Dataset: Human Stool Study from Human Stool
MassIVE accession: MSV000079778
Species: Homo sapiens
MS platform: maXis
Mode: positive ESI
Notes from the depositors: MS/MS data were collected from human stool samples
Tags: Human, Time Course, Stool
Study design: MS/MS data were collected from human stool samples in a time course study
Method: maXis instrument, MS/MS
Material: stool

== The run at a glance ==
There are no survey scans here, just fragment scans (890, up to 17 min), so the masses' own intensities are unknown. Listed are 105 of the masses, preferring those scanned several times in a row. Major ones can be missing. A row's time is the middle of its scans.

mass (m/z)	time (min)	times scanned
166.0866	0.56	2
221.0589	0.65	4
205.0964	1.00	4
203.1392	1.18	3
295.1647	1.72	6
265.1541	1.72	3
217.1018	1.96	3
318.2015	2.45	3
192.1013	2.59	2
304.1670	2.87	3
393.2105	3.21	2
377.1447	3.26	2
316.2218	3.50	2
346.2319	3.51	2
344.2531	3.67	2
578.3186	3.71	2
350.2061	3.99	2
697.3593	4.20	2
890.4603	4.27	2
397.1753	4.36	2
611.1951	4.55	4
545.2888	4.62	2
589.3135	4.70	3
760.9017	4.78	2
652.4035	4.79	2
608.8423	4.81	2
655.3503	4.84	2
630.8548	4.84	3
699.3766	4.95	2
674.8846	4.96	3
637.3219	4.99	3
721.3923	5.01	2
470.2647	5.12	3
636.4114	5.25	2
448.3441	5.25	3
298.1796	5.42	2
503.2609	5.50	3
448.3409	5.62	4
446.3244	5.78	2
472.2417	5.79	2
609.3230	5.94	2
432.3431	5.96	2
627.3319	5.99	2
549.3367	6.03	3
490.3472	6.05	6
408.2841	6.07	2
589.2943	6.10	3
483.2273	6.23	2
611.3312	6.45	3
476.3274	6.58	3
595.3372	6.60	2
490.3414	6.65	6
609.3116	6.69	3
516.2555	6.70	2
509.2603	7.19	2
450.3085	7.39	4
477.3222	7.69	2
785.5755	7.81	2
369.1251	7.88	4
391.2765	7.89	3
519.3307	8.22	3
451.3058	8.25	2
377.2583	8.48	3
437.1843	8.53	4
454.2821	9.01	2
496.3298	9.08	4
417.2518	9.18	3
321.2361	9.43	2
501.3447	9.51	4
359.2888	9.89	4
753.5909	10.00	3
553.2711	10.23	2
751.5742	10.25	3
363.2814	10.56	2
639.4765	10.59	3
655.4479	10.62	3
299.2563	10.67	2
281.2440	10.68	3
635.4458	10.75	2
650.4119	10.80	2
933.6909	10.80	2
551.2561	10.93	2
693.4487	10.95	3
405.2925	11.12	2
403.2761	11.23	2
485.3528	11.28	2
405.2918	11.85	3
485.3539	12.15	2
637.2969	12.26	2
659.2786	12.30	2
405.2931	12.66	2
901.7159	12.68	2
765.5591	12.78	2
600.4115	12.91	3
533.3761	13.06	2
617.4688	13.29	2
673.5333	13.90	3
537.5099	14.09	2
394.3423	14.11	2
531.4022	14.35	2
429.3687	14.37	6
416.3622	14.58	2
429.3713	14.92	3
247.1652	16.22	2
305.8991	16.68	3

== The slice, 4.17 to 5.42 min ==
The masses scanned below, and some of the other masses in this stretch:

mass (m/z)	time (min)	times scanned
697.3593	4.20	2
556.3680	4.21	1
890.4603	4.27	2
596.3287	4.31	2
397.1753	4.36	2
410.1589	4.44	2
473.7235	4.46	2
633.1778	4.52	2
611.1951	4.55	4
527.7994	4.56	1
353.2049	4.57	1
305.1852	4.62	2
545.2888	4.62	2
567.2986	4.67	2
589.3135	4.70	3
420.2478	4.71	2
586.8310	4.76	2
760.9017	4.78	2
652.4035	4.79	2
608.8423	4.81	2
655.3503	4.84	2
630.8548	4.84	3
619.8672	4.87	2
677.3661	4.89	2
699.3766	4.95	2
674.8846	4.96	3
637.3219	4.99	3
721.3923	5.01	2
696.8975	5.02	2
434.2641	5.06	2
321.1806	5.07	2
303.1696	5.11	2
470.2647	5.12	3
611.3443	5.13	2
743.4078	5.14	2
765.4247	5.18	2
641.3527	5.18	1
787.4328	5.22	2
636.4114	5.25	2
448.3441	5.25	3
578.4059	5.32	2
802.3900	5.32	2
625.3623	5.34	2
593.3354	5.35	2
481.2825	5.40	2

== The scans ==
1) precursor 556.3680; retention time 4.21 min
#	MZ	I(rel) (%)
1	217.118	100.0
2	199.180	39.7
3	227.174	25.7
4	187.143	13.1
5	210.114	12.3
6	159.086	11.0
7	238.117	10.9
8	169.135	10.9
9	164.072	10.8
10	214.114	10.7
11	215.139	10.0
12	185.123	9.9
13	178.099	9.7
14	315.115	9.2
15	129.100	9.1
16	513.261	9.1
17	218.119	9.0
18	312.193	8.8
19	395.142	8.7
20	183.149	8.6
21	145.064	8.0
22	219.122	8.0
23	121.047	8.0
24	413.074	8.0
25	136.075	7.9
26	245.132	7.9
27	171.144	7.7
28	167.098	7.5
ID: Small ions: 169.135 C9H17N2O+. Formula: undetermined. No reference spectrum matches.

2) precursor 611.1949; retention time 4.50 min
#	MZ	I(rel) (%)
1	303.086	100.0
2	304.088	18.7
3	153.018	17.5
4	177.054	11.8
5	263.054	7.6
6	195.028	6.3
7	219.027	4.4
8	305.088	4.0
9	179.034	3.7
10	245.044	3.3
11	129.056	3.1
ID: Tentatively Hesperidin, COc1ccc(C2CC(=O)c3c(O)cc(OC4OC(COC5OC(C)C(O)C(O)C5O)C(O)C(O)C4O)cc3O2)cc1O or a related isomer (C28H34O15, [M+H]+). Class: Flavonoids.
Annotated peaks: 303.086 C16H15O6+; 263.054 C13H11O6+; 219.027 C11H7O5+; 195.028 C9H7O5+; 177.054 C10H9O3+; 153.018 C7H5O4+

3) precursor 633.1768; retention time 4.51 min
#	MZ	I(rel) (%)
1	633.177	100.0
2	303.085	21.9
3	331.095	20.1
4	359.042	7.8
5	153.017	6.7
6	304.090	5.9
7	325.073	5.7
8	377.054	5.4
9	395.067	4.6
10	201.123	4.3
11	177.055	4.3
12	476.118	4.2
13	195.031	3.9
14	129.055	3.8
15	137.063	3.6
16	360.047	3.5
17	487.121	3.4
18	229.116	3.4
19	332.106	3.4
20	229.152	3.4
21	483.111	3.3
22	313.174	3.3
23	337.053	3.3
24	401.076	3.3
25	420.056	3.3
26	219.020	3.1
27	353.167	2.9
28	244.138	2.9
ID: Appears at about the same time as scan 2, and together they fit one molecule, C28H34O15, as [M+H]+ there and [M+Na]+ here. From this scan alone: [M+Na]+ of C28H34O15; probably Neohesperidin, COc1ccc(C2CC(=O)c3c(O)cc(OC4OC(CO)C(O)C(O)C4OC4OC(C)C(O)C(O)C4O)cc3O2)cc1O or a near isomer. Class: Flavonoids.
Annotated peaks: 633.177 C28H34NaO15+ precursor; 487.121 C22H24NaO11+ (C6H10O4 lost); 401.076 C16H17O12+; 313.174 C18H26NaO3+; 201.123 C12H18NaO+; 195.031 C9H7O5+; 177.055 C10H9O3+; 129.055 C6H9O3+
Candidates for C28H34O15 [M+Na]+, with the chance of each: Neohesperidin, COc1ccc(C2CC(=O)c3c(O)cc(OC4OC(CO)C(O)C(O)C4OC4OC(C)C(O)C(O)C4O)cc3O2)cc1O: 9%; Hesperidin, COc1ccc(C2CC(=O)c3c(O)cc(OC4OC(COC5OC(C)C(O)C(O)C5O)C(O)C(O)C4O)cc3O2)cc1O: 6%; COc1cc(C2CC(=O)c3c(O)cc(OC4OC(CO)C(O)C(O)C4OC4OC(C)C(O)C(O)C4O)cc3O2)ccc1O: 6%; COc1ccc(C=CC(=O)c2c(O)cc(OC3OC(CO)C(O)C(O)C3OC3OC(C)C(O)C(O)C3O)cc2O)cc1O: 6%; Clematin, COc1cc(C2CC(=O)c3c(O)cc(OC4OC(COC5OC(C)C(O)C(O)C5O)C(O)C(O)C4O)cc3O2)ccc1O: 4%; none of these: 69%

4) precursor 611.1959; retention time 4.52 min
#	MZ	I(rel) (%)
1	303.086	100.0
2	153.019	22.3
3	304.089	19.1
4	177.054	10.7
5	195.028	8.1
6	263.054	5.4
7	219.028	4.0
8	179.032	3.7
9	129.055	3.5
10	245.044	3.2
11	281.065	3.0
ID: Appears at about the same time as scan 3, and the two masses fit one molecule, C28H34O15, as [M+Na]+ there and [M+H]+ here. Going by this scan only: Tentatively Hesperidin, COc1ccc(C2CC(=O)c3c(O)cc(OC4OC(COC5OC(C)C(O)C(O)C5O)C(O)C(O)C4O)cc3O2)cc1O or a related isomer (C28H34O15, [M+H]+). Class: Flavonoids.
Annotated peaks: 303.086 C16H15O6+; 263.054 C13H11O6+; 219.028 C11H7O5+; 195.028 C9H7O5+; 177.054 C10H9O3+; 153.019 C7H5O4+

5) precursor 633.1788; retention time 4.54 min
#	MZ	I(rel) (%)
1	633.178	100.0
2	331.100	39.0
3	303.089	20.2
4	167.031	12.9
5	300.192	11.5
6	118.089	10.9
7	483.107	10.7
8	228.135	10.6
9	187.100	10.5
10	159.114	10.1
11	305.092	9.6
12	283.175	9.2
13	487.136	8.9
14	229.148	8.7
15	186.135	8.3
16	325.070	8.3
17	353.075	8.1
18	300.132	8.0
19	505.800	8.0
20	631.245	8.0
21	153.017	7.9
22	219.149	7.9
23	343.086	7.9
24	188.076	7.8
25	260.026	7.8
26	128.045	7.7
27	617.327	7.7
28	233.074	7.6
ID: Elutes with scan 2, and the two masses fit one molecule, C28H34O15, as [M+H]+ there and [M+Na]+ here. Tentatively Hesperidin, COc1ccc(C2CC(=O)c3c(O)cc(OC4OC(COC5OC(C)C(O)C(O)C5O)C(O)C(O)C4O)cc3O2)cc1O or a related isomer (C28H34O15, [M+Na]+).
Annotated peaks: 633.178 C28H34NaO15+ precursor; 353.075 C12H17O12+; 303.089 C16H15O6+; 283.175 C12H27O7+; 167.031 C6H8NaO4+

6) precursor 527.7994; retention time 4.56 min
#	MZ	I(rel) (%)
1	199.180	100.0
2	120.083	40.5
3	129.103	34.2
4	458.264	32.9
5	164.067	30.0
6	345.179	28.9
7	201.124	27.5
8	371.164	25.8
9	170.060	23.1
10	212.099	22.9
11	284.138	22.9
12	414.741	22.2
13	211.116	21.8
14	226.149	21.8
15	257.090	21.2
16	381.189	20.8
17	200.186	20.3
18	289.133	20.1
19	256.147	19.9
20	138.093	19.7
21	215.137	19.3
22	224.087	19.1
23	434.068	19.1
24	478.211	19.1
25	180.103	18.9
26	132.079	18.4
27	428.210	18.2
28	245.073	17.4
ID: Small ions: 138.093 C8H12NO+. Formula: undetermined. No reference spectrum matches.

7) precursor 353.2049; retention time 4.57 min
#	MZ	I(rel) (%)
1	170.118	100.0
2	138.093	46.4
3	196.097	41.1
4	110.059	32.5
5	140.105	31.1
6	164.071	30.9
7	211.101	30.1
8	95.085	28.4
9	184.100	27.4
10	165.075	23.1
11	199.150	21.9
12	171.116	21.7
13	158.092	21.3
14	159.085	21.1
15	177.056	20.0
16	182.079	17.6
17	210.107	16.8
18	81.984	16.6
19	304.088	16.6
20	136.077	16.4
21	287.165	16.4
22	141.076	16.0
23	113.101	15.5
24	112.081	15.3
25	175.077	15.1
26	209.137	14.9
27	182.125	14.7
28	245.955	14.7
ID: Ion formula probably C18H29N2O5+. This scan alone may not settle the call.
Annotated peaks: 209.137 C9H21O5+ (C9H8N2 lost); 199.150 C15H19+ (C3H10N2O5 lost); 196.097 C10H14NO3+ (C8H15NO2 lost); 182.079 C9H12NO3+ (C9H17NO2 lost); 177.056 C10H9O3+ (C8H20N2O2 lost); 175.077 C11H11O2+ (C7H18N2O3 lost); 171.116 C13H15+ (C5H14N2O5 lost); 170.118 C9H16NO2+ (C9H13NO3 lost); 165.075 C6H13O5+ (C12H16N2 lost); 164.071 C9H10NO2+ (C9H19NO3 lost); 140.105 C8H14NO+; 138.093 C8H12NO+; 136.077 C8H10NO+; 110.059 C6H8NO+; 95.085 C7H11+

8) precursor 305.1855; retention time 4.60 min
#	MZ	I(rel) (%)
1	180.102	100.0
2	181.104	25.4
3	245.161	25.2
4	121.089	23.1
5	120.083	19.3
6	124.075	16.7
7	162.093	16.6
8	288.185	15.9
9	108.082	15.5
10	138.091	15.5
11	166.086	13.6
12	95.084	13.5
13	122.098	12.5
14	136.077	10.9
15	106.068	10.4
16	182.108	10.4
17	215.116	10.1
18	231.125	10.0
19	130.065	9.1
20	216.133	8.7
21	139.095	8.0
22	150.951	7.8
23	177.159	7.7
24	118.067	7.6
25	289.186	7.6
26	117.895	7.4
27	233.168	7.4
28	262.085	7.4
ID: C17H25N2O3+; most likely C17H24N2O3 as [M+H]+. No structure assigned. This scan alone may not settle the call.
Annotated peaks: 215.116 C13H15N2O+ (C4H10O2 lost); 180.102 C10H14NO2+ (C7H11NO lost); 166.086 C9H12NO2+ (C8H13NO lost); 162.093 C10H12NO+ (C7H13NO2 lost); 138.091 C8H12NO+ (C9H13NO2 lost); 136.077 C8H10NO+ (C9H15NO2 lost); 130.065 C9H8N+ (C8H17NO3 lost); 124.075 C7H10NO+ (C10H15NO2 lost); 122.098 C8H12N+ (C9H13NO3 lost); 108.082 C7H10N+ (C10H15NO3 lost); 95.084 C7H11+

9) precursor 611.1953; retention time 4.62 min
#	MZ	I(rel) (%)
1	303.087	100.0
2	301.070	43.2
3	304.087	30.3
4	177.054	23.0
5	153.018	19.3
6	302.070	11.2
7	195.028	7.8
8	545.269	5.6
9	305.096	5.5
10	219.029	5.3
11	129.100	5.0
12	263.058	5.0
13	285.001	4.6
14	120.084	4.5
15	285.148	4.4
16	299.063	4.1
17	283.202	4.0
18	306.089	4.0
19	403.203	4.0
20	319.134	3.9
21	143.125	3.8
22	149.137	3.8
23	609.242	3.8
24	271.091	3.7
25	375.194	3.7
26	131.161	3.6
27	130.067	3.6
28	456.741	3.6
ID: Comes out with scan 3, and the two masses fit one molecule, C28H34O15, as [M+Na]+ there and [M+H]+ here. From this scan alone: [M+H]+ of C28H34O15; probably Hesperidin, COc1ccc(C2CC(=O)c3c(O)cc(OC4OC(COC5OC(C)C(O)C(O)C5O)C(O)C(O)C4O)cc3O2)cc1O or a near isomer. Class: Flavonoids.
Annotated peaks: 305.096 C23H13O+; 303.087 C16H15O6+; 301.070 C16H13O6+; 299.063 C9H15O11+; 285.148 C18H21O3+; 263.058 C13H11O6+; 219.029 C11H7O5+; 195.028 C9H7O5+; 177.054 C10H9O3+; 153.018 C7H5O4+
Candidates for C28H34O15 [M+H]+, with the chance of each: Hesperidin, COc1ccc(C2CC(=O)c3c(O)cc(OC4OC(COC5OC(C)C(O)C(O)C5O)C(O)C(O)C4O)cc3O2)cc1O: 39%; Neohesperidin, COc1ccc(C2CC(=O)c3c(O)cc(OC4OC(CO)C(O)C(O)C4OC4OC(C)C(O)C(O)C4O)cc3O2)cc1O: 11%; none of these: 50%

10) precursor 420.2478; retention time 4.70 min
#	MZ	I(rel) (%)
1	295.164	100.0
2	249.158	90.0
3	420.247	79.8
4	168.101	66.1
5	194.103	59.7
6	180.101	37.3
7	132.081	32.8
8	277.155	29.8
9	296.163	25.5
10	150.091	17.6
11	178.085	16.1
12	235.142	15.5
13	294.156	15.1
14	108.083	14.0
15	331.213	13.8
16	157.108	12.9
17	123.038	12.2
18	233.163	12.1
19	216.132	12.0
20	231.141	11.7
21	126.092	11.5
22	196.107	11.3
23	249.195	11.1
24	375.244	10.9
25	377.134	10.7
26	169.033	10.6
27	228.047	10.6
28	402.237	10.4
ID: Ion formula probably C22H34N3O5+.
Annotated peaks: 420.247 C22H34N3O5+ precursor; 402.237 C22H32N3O4+ (H2O lost); 295.164 C15H23N2O4+ (C7H11NO lost); 277.155 C15H21N2O3+ (C7H13NO2 lost); 249.195 C15H25N2O+ (C7H9NO4 lost); 249.158 C14H21N2O2+ (C8H13NO3 lost); 233.163 C14H21N2O+ (C8H13NO4 lost); 216.132 C9H18N3O3+; 194.103 C7H16NO5+; 180.101 C10H14NO2+; 178.085 C10H12NO2+; 168.101 C9H14NO2+; 150.091 C9H12NO+; 132.081 C9H10N+; 126.092 C7H12NO+; 123.038 C2H7N2O4+

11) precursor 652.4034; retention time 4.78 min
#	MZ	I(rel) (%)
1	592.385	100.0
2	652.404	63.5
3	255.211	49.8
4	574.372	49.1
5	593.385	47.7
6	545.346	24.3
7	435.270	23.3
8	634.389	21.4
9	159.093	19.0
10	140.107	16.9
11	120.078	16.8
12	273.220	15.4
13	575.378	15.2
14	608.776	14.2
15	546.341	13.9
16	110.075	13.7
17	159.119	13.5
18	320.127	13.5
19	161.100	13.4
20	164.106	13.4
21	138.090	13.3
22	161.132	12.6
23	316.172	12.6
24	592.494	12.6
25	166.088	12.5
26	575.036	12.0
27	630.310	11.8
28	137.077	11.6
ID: Neutral losses: H2O to 634.389, C2H4O2 to 592.385. Formula: undetermined. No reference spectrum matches.

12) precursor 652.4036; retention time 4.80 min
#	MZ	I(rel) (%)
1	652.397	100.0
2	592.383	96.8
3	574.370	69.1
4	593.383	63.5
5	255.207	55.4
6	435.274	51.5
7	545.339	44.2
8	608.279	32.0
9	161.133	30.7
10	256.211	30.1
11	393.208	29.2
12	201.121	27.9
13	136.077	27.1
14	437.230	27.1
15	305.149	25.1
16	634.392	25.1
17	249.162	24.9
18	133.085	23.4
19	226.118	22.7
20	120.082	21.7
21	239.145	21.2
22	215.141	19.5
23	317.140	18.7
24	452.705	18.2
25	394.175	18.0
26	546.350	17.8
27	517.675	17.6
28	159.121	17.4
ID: Neutral losses: H2O to 634.392, C2H4O2 to 592.383. Formula: undetermined. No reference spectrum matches.

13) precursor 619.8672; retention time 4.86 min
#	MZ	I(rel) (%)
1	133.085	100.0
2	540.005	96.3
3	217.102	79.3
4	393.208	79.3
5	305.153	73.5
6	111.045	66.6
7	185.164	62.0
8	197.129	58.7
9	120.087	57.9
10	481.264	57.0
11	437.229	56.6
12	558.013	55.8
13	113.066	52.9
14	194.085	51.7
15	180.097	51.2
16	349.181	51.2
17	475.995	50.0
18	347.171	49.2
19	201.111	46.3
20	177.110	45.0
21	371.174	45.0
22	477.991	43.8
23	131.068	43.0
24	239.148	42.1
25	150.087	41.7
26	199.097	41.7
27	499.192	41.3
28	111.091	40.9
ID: Reads as inorganic or metal-containing ion. This scan alone may not settle the call.

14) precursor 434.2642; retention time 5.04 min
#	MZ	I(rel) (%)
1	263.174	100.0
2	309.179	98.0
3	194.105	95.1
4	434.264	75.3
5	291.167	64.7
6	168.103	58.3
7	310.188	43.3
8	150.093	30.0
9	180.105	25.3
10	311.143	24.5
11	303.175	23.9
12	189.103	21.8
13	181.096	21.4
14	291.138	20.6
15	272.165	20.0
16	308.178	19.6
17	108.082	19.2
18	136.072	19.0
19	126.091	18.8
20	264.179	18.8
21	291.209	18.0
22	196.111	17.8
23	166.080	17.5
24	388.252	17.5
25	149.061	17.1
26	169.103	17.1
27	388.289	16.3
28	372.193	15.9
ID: Composition C23H36N3O5+; not identified further. This scan alone may not settle the call.
Annotated peaks: 434.264 C23H36N3O5+ precursor; 372.193 C20H26N3O4+; 309.179 C16H25N2O4+ (C7H11NO lost); 303.175 C22H23O+; 291.167 C16H23N2O3+ (C7H13NO2 lost); 291.138 C20H19O2+; 272.165 C17H22NO2+ (C6H14N2O3 lost); 263.174 C15H23N2O2+ (C8H13NO3 lost); 189.103 C11H13N2O+; 181.096 C9H13N2O2+; 169.103 C13H13+; 168.103 C9H14NO2+; 166.080 C4H12N3O4+; 150.093 C9H12NO+; 149.061 C9H9O2+; 136.072 C3H10N3O3+; 126.091 C7H12NO+; 108.082 C7H10N+

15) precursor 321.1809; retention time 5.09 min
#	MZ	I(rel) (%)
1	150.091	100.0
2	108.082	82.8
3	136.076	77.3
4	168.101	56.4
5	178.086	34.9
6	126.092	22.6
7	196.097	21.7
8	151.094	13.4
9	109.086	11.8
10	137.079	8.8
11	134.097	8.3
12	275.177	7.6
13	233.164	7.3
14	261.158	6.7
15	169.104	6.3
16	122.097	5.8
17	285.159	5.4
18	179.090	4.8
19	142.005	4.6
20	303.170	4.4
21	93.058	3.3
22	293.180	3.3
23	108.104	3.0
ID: C17H25N2O4+; most likely C17H24N2O4 as [M+H]+. No structure assigned.
Annotated peaks: 303.170 C17H23N2O3+ (H2O lost); 285.159 C17H21N2O2+ (2 H2O lost); 275.177 C16H23N2O2+ (CH2O2 lost); 261.158 C15H21N2O2+ (C2H4O2 lost); 233.164 C14H21N2O+ (C3H4O3 lost); 196.097 C10H14NO3+ (C7H11NO lost); 178.086 C10H12NO2+ (C7H13NO2 lost); 168.101 C9H14NO2+ (C8H11NO2 lost); 150.091 C9H12NO+ (C8H13NO3 lost); 136.076 C8H10NO+ (C9H15NO3 lost); 134.097 C9H12N+ (C8H13NO4 lost); 126.092 C7H12NO+ (C10H13NO3 lost); 122.097 C8H12N+ (C9H13NO4 lost); 108.082 C7H10N+

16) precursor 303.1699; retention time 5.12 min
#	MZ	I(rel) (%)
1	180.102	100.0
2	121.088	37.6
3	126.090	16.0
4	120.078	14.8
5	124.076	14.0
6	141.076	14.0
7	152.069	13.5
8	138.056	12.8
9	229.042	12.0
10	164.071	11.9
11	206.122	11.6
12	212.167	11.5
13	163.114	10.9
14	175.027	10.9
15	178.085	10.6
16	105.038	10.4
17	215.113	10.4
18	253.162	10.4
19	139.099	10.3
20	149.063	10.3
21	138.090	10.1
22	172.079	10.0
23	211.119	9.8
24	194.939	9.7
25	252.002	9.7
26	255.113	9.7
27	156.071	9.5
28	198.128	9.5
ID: C17H23N2O3+; most likely C17H22N2O3 as [M+H]+. No structure assigned. This scan alone may not settle the call.
Annotated peaks: 255.113 C15H15N2O2+; 198.128 C14H16N+ (C3H7NO3 lost); 180.102 C10H14NO2+ (C7H9NO lost); 178.085 C10H12NO2+ (C7H11NO lost); 164.071 C9H10NO2+ (C8H13NO lost); 152.069 C8H10NO2+ (C9H13NO lost); 138.090 C8H12NO+ (C9H11NO2 lost); 138.056 C7H8NO2+ (C10H15NO lost); 126.090 C7H12NO+ (C10H11NO2 lost); 124.076 C7H10NO+ (C10H13NO2 lost)

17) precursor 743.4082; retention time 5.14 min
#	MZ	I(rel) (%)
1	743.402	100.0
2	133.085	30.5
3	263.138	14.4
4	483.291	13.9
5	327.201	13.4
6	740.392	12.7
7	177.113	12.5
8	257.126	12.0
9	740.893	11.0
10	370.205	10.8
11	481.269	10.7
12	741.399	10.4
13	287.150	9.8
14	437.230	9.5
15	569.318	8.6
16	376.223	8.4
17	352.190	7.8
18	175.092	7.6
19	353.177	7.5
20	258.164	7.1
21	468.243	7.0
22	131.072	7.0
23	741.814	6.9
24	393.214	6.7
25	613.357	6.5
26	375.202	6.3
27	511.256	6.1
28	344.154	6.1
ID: Formula: undetermined. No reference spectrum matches.

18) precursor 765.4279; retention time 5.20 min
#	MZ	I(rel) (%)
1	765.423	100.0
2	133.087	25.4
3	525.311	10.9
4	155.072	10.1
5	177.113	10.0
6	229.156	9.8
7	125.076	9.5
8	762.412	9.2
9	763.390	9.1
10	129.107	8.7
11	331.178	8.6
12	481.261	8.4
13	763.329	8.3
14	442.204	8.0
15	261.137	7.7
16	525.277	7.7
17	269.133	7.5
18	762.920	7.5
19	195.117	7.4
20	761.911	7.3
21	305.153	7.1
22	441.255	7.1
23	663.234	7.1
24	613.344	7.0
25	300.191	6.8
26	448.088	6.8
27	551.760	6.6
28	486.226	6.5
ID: Ion formula probably C37H65O16+. This scan alone may not settle the call.

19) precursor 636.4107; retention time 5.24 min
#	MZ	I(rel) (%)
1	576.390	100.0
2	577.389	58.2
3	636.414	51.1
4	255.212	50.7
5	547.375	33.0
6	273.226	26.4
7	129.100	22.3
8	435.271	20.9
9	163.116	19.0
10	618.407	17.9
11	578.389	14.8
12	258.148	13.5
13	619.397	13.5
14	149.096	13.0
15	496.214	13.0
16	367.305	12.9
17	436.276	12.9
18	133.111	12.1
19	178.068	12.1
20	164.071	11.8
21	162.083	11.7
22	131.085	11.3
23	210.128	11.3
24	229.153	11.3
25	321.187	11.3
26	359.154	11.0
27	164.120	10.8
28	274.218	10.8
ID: C35H58NO9+; most likely C35H57NO9 as [M+H]+. No structure assigned. Class: Steroids and steroid derivatives. This scan alone may not settle the call.
Annotated peaks: 636.414 C35H58NO9+ precursor; 618.407 C35H56NO8+ (H2O lost); 576.390 C33H54NO7+ (C2H4O2 lost); 435.271 C25H39O6+; 321.187 C22H25O2+; 274.218 C18H28NO+; 258.148 C16H20NO2+; 255.212 C19H27+; 210.128 C15H16N+; 164.071 C9H10NO2+; 149.096 C10H13O+; 131.085 C10H11+
Candidates for C35H57NO9 [M+H]+, with the chance of each: CC(=O)OC1CC(C)CNC12OC1CC3C4CCC5CC(OC6OC(CO)C(O)C(O)C6O)CCC5(C)C4CCC3(C)C1C2C (in silico): 15%; none of these: 85%

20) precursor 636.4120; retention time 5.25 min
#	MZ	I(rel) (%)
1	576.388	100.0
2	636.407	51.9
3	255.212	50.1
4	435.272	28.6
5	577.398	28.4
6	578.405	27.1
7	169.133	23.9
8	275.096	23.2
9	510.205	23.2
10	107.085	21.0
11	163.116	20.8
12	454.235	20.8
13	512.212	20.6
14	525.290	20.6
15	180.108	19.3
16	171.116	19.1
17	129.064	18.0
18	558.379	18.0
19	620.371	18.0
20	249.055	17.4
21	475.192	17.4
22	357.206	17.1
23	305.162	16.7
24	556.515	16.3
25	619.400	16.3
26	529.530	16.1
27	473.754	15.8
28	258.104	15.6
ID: C35H58NO9+; most likely C35H57NO9 as [M+H]+. No structure assigned. Class: Steroids and steroid derivatives. This scan alone may not settle the call.
Annotated peaks: 636.407 C35H58NO9+ precursor; 578.405 C33H56NO7+ (C2H2O2 lost); 576.388 C33H54NO7+ (C2H4O2 lost); 558.379 C33H52NO6+ (C2H6O3 lost); 435.272 C25H39O6+; 357.206 C22H29O4+; 305.162 C14H25O7+; 255.212 C19H27+; 249.055 C16H9O3+; 171.116 C13H15+; 107.085 C8H11+
Candidates for C35H57NO9 [M+H]+, with the chance of each: CC(=O)OC1CC(C)CNC12OC1CC3C4CCC5CC(OC6OC(CO)C(O)C(O)C6O)CCC5(C)C4CCC3(C)C1C2C (in silico): 15%; none of these: 85%

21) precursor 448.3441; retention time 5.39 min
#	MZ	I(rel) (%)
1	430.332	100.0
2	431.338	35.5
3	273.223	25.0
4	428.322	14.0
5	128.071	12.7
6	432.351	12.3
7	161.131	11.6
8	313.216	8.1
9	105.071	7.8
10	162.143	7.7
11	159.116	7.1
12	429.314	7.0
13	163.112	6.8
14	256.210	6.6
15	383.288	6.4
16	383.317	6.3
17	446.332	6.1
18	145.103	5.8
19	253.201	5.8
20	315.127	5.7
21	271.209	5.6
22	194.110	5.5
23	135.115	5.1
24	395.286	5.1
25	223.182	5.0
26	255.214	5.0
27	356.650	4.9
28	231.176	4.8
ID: Ion formula probably C27H46NO4+. Class: Steroids and steroid derivatives.
Annotated peaks: 430.332 C27H44NO3+ (H2O lost); 383.317 C23H43O4+ (C4H3N lost); 273.223 C19H29O+ (C8H17NO3 lost); 271.209 C19H27O+ (C8H19NO3 lost); 255.214 C19H27+ (C8H19NO4 lost); 231.176 C16H23O+; 163.112 C11H15O+; 161.131 C12H17+; 159.116 C12H15+; 135.115 C10H15+; 128.071 C6H10NO2+; 105.071 C8H9+

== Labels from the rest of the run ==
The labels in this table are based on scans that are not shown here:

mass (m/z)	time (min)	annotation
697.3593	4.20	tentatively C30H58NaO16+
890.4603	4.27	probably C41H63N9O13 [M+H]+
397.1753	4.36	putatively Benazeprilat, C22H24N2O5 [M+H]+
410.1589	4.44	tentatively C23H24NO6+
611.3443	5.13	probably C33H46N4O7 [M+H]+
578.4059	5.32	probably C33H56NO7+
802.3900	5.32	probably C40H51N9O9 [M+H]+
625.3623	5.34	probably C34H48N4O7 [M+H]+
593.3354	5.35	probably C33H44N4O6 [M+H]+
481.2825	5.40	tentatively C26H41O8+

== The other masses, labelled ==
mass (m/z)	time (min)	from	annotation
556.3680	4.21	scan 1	not assigned
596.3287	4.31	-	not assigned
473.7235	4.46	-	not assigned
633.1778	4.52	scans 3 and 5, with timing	likely Neohesperidin or an isomer, C28H34O15 [M+Na]+, though it may just be [M+Na]+ of the molecule that gives 611.1951 (likely Hesperidin or an isomer)
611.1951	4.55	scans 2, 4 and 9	likely Hesperidin or an isomer, C28H34O15 [M+H]+
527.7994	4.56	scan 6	not assigned
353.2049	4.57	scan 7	tentatively C18H29N2O5+
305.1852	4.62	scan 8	probably C17H24N2O3 [M+H]+
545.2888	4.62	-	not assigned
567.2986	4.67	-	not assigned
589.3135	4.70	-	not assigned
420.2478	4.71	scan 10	tentatively C22H34N3O5+
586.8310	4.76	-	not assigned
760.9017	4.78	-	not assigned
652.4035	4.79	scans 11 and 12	not assigned
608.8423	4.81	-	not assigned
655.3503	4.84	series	likely an ethoxylated polymer, one of a series with steps of C2H4O
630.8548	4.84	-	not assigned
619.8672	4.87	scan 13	probably an inorganic or metal-containing ion
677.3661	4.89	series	likely an ethoxylated polymer, one of a series with steps of C2H4O
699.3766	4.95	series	likely an ethoxylated polymer, one of a series with steps of C2H4O
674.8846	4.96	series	likely an ethoxylated polymer, one of a series with steps of C2H4O
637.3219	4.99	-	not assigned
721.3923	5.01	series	likely an ethoxylated polymer, one of a series with steps of C2H4O
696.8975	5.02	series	likely an ethoxylated polymer, one of a series with steps of C2H4O
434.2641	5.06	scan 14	probably C23H36N3O5+
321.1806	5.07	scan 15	probably C17H24N2O4 [M+H]+
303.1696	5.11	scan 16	probably C17H22N2O3 [M+H]+
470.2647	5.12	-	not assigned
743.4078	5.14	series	likely an ethoxylated polymer, one of a series with steps of C2H4O
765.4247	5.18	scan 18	tentatively C37H65O16+, in a PEG-type series, so probably a contaminant
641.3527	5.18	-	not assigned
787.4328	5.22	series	likely an ethoxylated polymer, one of a series with steps of C2H4O
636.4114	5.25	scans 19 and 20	probably C35H57NO9 [M+H]+
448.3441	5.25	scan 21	tentatively C27H46NO4+